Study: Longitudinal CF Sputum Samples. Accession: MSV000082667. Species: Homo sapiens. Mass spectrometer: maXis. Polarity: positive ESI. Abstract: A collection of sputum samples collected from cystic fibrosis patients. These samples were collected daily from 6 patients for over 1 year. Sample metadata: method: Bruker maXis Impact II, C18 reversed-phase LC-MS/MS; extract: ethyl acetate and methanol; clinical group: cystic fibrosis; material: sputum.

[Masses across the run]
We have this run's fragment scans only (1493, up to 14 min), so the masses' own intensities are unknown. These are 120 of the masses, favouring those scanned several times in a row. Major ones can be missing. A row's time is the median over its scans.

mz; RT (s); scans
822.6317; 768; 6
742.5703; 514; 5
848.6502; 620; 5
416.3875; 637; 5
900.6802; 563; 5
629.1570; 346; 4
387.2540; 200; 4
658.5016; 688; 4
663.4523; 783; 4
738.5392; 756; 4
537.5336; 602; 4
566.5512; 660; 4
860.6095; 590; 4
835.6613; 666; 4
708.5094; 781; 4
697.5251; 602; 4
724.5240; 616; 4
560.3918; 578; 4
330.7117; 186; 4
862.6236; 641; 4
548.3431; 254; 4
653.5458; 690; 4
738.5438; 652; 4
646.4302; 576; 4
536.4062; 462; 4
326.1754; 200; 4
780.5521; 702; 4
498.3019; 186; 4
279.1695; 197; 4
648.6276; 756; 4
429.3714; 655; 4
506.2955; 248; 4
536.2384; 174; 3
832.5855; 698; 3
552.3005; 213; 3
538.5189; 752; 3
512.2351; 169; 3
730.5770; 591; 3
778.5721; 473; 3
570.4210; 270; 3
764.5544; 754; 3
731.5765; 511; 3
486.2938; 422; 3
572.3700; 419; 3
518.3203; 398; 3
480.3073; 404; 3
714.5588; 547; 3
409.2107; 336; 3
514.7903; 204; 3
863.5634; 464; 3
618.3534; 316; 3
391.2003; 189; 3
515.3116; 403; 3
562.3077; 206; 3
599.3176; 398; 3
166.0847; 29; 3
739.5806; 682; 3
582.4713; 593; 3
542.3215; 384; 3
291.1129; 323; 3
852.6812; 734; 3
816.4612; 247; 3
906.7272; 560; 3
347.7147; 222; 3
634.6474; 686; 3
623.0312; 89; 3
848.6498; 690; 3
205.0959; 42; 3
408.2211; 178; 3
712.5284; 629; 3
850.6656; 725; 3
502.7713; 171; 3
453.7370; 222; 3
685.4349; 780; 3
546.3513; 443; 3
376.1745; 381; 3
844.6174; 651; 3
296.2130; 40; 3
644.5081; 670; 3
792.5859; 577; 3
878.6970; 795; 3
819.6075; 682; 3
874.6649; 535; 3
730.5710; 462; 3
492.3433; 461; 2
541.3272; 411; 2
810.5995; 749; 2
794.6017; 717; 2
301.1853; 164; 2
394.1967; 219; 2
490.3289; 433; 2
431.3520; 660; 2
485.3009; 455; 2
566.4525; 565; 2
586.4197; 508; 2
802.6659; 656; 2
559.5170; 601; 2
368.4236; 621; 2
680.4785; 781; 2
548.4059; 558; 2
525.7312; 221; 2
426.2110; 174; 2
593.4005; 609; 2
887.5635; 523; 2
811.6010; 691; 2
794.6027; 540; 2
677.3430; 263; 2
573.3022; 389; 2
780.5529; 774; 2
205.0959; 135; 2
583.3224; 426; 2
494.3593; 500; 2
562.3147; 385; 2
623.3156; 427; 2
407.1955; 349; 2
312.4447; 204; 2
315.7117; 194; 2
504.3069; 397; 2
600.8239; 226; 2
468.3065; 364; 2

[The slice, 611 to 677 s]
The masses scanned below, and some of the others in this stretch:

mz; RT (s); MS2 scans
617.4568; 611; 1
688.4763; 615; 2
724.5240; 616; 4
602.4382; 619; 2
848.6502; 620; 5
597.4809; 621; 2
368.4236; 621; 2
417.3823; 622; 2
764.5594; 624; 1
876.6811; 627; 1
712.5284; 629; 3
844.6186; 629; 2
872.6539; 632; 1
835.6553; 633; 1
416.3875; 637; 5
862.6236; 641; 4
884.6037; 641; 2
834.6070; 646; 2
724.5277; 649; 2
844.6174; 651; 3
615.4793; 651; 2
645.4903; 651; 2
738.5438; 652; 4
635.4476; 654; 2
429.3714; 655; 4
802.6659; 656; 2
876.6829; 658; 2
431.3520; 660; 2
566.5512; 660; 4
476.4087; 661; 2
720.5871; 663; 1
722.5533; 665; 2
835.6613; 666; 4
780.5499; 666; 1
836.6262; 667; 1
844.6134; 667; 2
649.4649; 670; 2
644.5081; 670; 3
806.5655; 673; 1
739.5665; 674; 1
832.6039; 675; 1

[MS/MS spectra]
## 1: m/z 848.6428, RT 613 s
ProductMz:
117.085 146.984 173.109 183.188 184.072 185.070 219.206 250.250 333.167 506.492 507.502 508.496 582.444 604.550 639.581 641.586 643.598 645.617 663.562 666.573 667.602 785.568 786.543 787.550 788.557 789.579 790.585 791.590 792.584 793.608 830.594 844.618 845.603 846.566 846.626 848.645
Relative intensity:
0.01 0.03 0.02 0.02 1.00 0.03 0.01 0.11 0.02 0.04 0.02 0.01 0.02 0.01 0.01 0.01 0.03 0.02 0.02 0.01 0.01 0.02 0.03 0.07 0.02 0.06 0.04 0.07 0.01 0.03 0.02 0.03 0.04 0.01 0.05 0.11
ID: A weak lead: PC O-42:6, C50H90NO7P, [M+H]+. A better scan would help confirm this. Confidence 0.59.
Annotated peaks: 184.072 = C5H15NO4P+; 250.250 = C17H32N+; 791.590 = C47H84O7P+; 848.645 = precursor

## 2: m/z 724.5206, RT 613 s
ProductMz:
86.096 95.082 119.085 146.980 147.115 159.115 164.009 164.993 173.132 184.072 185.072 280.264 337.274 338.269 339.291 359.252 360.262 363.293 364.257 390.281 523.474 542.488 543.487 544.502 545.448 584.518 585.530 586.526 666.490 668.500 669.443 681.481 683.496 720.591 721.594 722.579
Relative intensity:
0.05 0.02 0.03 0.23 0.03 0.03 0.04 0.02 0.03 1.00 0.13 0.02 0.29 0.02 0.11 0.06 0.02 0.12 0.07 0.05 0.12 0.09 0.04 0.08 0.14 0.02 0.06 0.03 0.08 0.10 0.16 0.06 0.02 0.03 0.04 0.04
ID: Ion formula C41H75NO7P+; adduct and structure open. Confidence 0.92. Class: Glycerophospholipids. A better scan would help confirm this.
Annotated peaks: 86.096 = C5H12N+; 184.072 = C5H15NO4P+; 337.274 = C24H35N+•; 339.291 = C24H37N+•; 364.257 = C18H39NO4P+; 523.474 = C36H61NO+•; 542.488 = C36H64NO2+; 544.502 = C36H66NO2+; 545.448 = C35H61O4+; 668.500 = C38H71NO6P+; 681.481 = C39H70O7P+

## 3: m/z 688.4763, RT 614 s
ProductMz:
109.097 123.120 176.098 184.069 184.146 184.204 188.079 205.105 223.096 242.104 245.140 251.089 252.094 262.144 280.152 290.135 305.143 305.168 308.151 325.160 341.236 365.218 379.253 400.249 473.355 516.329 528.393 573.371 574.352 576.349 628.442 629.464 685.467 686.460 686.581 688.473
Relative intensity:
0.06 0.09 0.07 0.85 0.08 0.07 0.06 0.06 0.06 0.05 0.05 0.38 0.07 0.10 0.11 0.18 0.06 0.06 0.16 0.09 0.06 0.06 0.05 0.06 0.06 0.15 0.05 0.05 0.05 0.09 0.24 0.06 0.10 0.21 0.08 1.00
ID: Best ion formula, uncertain: C40H66NO8+. A better scan would help confirm this.

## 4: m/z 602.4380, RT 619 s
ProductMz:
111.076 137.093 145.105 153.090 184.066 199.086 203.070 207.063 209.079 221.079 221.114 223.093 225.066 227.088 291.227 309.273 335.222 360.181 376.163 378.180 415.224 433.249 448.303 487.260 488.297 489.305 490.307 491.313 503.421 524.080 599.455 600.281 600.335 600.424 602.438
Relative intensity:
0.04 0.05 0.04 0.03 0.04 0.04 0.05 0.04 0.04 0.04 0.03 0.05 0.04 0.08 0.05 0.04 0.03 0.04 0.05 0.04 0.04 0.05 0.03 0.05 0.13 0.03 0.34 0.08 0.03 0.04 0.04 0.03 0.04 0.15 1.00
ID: Best ion formula, uncertain: C34H61NNaO6+. A better scan would help confirm this. Confidence 0.74.
Annotated peaks: 137.093 = C7H14NaO+; 153.090 = C9H13O2+; 207.063 = C11H11O4+; 209.079 = C11H13O4+; 221.079 = C12H13O4+; 223.093 = C10H16NaO4+; 291.227 = C17H32NaO2+; 309.273 = C18H38NaO2+; 488.297 = C26H43NNaO6+; 490.307 = C26H45NNaO6+; 602.438 = precursor

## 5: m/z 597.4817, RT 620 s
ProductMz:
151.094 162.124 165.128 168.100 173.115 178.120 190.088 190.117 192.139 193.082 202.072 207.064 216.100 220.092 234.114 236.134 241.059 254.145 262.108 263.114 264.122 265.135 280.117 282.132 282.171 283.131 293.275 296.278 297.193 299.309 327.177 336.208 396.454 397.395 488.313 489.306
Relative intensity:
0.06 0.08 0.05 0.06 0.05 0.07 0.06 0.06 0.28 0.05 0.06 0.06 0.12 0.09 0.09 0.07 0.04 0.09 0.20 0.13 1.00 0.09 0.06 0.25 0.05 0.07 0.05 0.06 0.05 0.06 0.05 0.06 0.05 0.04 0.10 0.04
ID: Best ion formula, uncertain: C34H65N2O6+. This ion alone may not settle the call. Confidence 0.56.
Annotated peaks: 168.100 = C9H14NO2+; 173.115 = C9H17O3+; 178.120 = C11H16NO+; 207.064 = C11H11O4+; 216.100 = C13H14NO2+; 263.114 = C14H17NO4+•; 264.122 = C14H18NO4+; 265.135 = C10H21N2O6+; 280.117 = C14H18NO5+; 282.132 = C14H20NO5+; 283.131 = C18H19O3+; 297.193 = C19H25N2O+; 327.177 = C17H27O6+; 396.454 = C27H58N+

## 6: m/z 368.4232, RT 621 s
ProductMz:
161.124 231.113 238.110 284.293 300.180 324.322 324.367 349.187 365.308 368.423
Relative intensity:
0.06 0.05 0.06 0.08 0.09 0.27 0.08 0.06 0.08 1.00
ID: Best ion formula, uncertain: C25H54N+.

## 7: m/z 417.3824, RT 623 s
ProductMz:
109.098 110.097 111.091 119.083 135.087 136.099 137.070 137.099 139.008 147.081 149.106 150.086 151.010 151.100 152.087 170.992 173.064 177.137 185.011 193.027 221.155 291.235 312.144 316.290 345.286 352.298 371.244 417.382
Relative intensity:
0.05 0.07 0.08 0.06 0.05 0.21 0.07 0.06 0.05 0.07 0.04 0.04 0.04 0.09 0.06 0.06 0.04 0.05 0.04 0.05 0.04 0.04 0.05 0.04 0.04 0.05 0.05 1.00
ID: Best ion formula, uncertain: C27H49N2O+.

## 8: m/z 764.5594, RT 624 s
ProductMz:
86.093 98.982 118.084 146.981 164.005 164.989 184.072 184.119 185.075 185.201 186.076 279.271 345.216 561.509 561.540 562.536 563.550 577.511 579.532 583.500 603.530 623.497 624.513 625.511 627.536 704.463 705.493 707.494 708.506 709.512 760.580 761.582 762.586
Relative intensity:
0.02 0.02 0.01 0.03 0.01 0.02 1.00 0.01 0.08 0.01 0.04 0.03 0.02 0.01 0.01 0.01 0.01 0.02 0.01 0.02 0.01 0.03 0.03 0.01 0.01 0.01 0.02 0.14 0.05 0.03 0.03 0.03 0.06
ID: Best ion formula, uncertain: C42H80NNaO7P+. Confidence 0.64.
Annotated peaks: 707.494 = C39H73NaO7P+

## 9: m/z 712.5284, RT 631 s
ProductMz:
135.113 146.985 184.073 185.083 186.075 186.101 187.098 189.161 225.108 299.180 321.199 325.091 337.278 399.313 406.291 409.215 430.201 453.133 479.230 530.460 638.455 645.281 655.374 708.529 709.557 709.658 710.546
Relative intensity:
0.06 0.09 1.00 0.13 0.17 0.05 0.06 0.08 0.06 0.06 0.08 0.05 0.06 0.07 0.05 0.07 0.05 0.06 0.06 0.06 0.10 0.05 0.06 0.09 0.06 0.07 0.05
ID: A weak lead: PC O-32:4, C40H74NO7P, [M+H]+. A better scan would help confirm this. Confidence 0.69.
Annotated peaks: 185.083 = C12H11NO+•; 189.161 = C14H21+; 406.291 = C24H40NO4+

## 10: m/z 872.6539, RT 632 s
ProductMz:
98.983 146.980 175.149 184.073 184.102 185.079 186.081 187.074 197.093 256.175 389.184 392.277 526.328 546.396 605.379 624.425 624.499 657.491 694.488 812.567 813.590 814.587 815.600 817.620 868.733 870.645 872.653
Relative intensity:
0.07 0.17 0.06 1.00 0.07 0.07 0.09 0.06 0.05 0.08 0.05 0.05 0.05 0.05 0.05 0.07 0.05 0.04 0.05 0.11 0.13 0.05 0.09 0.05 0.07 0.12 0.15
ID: Best ion formula, uncertain: C52H91NO7P+. A better scan would help confirm this. Confidence 0.72.
Annotated peaks: 98.983 = H4O4P+; 187.074 = C12H11O2+; 392.277 = C23H38NO4+; 526.328 = C28H49NO6P+; 812.567 = C49H81O7P+•; 872.653 = precursor

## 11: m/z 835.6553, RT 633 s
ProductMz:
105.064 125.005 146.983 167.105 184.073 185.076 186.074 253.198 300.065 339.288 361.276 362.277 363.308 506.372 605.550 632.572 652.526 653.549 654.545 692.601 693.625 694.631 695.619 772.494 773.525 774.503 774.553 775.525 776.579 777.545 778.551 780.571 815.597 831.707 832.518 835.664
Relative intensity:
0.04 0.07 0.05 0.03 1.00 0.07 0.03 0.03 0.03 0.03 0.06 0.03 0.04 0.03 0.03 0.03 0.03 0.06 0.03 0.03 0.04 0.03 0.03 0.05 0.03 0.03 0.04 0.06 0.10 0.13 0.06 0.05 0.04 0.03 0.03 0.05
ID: A weak lead: PS O-39:1, C45H88NO9P, [M+NH4]+. A better scan would help confirm this. Confidence 0.61.
Annotated peaks: 146.983 = C4H4O4P+; 776.579 = C42H83NO9P+

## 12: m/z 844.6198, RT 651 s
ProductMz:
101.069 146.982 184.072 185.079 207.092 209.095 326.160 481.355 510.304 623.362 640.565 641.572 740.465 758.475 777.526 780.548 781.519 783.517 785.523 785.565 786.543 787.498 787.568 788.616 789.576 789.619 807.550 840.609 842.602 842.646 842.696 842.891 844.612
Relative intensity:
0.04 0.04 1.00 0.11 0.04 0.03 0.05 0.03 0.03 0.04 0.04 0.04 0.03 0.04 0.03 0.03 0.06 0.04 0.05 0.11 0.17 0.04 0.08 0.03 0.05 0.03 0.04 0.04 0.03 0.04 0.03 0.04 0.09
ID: Best ion formula, uncertain: C50H87NO7P+. Confidence 0.58.
Annotated peaks: 184.072 = C5H15NO4P+; 185.079 = C9H13O4+; 785.565 = C47H80NO6P+•; 789.576 = C47H82O7P+; 844.612 = precursor

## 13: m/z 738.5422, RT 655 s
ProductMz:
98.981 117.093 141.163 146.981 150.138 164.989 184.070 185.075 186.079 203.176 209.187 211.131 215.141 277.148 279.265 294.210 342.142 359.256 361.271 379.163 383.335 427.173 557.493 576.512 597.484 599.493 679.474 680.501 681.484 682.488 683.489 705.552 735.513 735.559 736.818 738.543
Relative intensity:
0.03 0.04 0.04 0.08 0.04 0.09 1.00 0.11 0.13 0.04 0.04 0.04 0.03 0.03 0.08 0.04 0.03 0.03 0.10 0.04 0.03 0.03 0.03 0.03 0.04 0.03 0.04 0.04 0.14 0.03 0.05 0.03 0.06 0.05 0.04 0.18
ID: Likely the lipid PC O-34:5 (C42H76NO7P, [M+H]+). Confidence 0.75.
Annotated peaks: 184.070 = C5H15NO4P+; 209.187 = C14H25O+; 211.131 = C12H19O3+; 279.265 = C19H35O+; 361.271 = C23H37O3+; 379.163 = C20H28O5P+; 738.543 = precursor

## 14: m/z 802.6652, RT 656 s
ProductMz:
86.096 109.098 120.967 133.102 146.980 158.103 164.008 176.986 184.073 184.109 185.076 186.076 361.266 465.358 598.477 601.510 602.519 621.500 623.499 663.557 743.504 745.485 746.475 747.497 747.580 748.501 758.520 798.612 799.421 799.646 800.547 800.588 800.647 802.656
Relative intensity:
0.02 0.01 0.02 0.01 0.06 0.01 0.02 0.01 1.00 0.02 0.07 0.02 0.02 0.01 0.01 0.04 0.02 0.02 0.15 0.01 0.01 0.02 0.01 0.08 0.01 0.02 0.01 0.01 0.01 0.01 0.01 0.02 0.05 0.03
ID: A weak lead: PC O-38:1, C46H92NO7P, [M+H]+. A better scan would help confirm this. Confidence 0.69.
Annotated peaks: 623.499 = C34H72O7P+; 802.656 = precursor

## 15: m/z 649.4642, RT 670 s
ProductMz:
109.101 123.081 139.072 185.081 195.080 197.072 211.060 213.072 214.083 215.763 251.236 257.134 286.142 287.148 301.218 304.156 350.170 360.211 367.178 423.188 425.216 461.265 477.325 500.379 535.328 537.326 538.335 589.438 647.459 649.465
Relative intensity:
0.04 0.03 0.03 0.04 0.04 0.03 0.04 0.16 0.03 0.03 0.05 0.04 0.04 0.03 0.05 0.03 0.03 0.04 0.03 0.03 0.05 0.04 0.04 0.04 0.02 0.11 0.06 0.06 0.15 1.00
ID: Best ion formula, uncertain: C38H65O8+. A better scan would help confirm this.

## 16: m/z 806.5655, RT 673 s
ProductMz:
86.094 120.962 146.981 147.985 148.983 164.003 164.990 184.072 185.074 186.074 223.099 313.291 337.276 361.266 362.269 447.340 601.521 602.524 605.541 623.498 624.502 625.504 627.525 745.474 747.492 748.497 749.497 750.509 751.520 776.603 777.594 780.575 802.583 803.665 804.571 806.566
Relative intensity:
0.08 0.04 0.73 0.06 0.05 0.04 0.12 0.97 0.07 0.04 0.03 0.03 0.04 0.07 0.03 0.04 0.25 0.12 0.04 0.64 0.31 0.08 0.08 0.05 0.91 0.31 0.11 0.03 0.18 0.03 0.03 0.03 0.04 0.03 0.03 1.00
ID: Ion C46H81NO8P+, likely [M+H]+ of C46H80NO8P; structure open. Confidence 0.89. Class: Glycerophospholipids.
Annotated peaks: 184.072 = C5H15NO4P+; 747.492 = C43H72O8P+; 751.520 = C43H76O8P+; 806.566 = precursor

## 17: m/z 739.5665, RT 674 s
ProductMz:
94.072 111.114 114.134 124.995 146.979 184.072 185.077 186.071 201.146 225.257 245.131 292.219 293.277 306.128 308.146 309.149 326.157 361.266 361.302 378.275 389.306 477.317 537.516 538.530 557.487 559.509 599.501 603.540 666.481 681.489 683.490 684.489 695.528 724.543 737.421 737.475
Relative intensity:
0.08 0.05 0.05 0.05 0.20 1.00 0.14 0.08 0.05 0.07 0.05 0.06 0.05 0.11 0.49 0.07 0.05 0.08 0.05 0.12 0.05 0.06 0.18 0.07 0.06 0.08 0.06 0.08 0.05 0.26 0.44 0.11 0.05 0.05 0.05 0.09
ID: Best ion formula, uncertain: C42H80N2O6P+. A better scan would help confirm this. Confidence 0.71.
Annotated peaks: 184.072 = C5H15NO4P+; 201.146 = C11H21O3+; 225.257 = C16H33+; 245.131 = C19H17+; 537.516 = C35H69O3+; 538.530 = C38H68N+; 666.481 = C38H69NO6P+; 681.489 = C38H70N2O6P+; 695.528 = C41H76O6P+

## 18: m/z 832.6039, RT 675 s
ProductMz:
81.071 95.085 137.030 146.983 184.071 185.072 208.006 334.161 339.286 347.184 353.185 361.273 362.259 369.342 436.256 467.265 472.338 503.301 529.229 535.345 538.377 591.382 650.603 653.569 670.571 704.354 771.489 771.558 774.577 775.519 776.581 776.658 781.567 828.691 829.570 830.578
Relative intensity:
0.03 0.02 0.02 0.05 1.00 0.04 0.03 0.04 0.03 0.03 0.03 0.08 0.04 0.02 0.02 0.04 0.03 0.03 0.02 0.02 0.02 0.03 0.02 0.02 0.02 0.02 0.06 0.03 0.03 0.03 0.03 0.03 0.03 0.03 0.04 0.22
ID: A weak lead: PS 39:1, C45H86NO10P, [M+H]+. Confidence 0.58.
Annotated peaks: 146.983 = C4H4O4P+; 184.071 = C5H15NO4P+

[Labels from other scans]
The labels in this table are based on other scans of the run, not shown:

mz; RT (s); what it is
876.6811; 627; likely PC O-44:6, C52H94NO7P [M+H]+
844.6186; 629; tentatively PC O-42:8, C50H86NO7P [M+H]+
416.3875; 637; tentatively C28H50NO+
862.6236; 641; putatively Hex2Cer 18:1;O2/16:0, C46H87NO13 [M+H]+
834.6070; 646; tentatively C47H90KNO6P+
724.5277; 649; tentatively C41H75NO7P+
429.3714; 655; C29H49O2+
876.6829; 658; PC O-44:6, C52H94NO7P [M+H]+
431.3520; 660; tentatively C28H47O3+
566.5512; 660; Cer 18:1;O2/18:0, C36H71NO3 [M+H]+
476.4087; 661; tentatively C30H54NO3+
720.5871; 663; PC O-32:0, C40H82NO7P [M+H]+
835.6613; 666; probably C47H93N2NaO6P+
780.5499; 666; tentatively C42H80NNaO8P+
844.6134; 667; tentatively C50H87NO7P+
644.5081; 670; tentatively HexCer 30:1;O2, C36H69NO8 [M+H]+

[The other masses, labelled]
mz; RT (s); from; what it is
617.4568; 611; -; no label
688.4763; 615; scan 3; tentatively C40H66NO8+
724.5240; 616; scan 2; probably C41H75NO7P+
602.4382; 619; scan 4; tentatively C34H61NNaO6+
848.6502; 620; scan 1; tentatively PC O-42:6, C50H90NO7P [M+H]+
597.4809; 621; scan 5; tentatively C34H65N2O6+
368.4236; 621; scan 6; tentatively C25H54N+
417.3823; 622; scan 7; tentatively C27H49N2O+
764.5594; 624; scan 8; tentatively C42H80NNaO7P+
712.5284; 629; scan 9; tentatively PC O-32:4, C40H74NO7P [M+H]+
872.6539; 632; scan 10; tentatively C52H91NO7P+
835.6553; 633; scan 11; tentatively PS O-39:1, C45H88NO9P [M+NH4]+
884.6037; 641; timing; probably [M+Na]+ of the molecule that gives 862.6236 (putatively Hex2Cer 18:1;O2/16:0)
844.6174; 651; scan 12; tentatively C50H87NO7P+
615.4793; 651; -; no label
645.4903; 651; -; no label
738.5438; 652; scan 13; likely PC O-34:5, C42H76NO7P [M+H]+
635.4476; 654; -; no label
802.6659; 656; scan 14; tentatively PC O-38:1, C46H92NO7P [M+H]+
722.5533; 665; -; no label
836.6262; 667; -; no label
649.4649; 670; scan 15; tentatively C38H65O8+
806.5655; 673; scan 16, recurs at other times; probably C46H80NO8P [M+H]+ (perhaps background, or a peak's tail)
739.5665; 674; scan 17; tentatively C42H80N2O6P+
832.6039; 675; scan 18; tentatively PS 39:1, C45H86NO10P [M+H]+

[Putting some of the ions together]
- At 641 s, 2 masses probably come from one molecule, putatively Hex2Cer 18:1;O2/16:0 (C46H87NO13): 862.6236 [M+H]+ and 884.6037 [M+Na]+.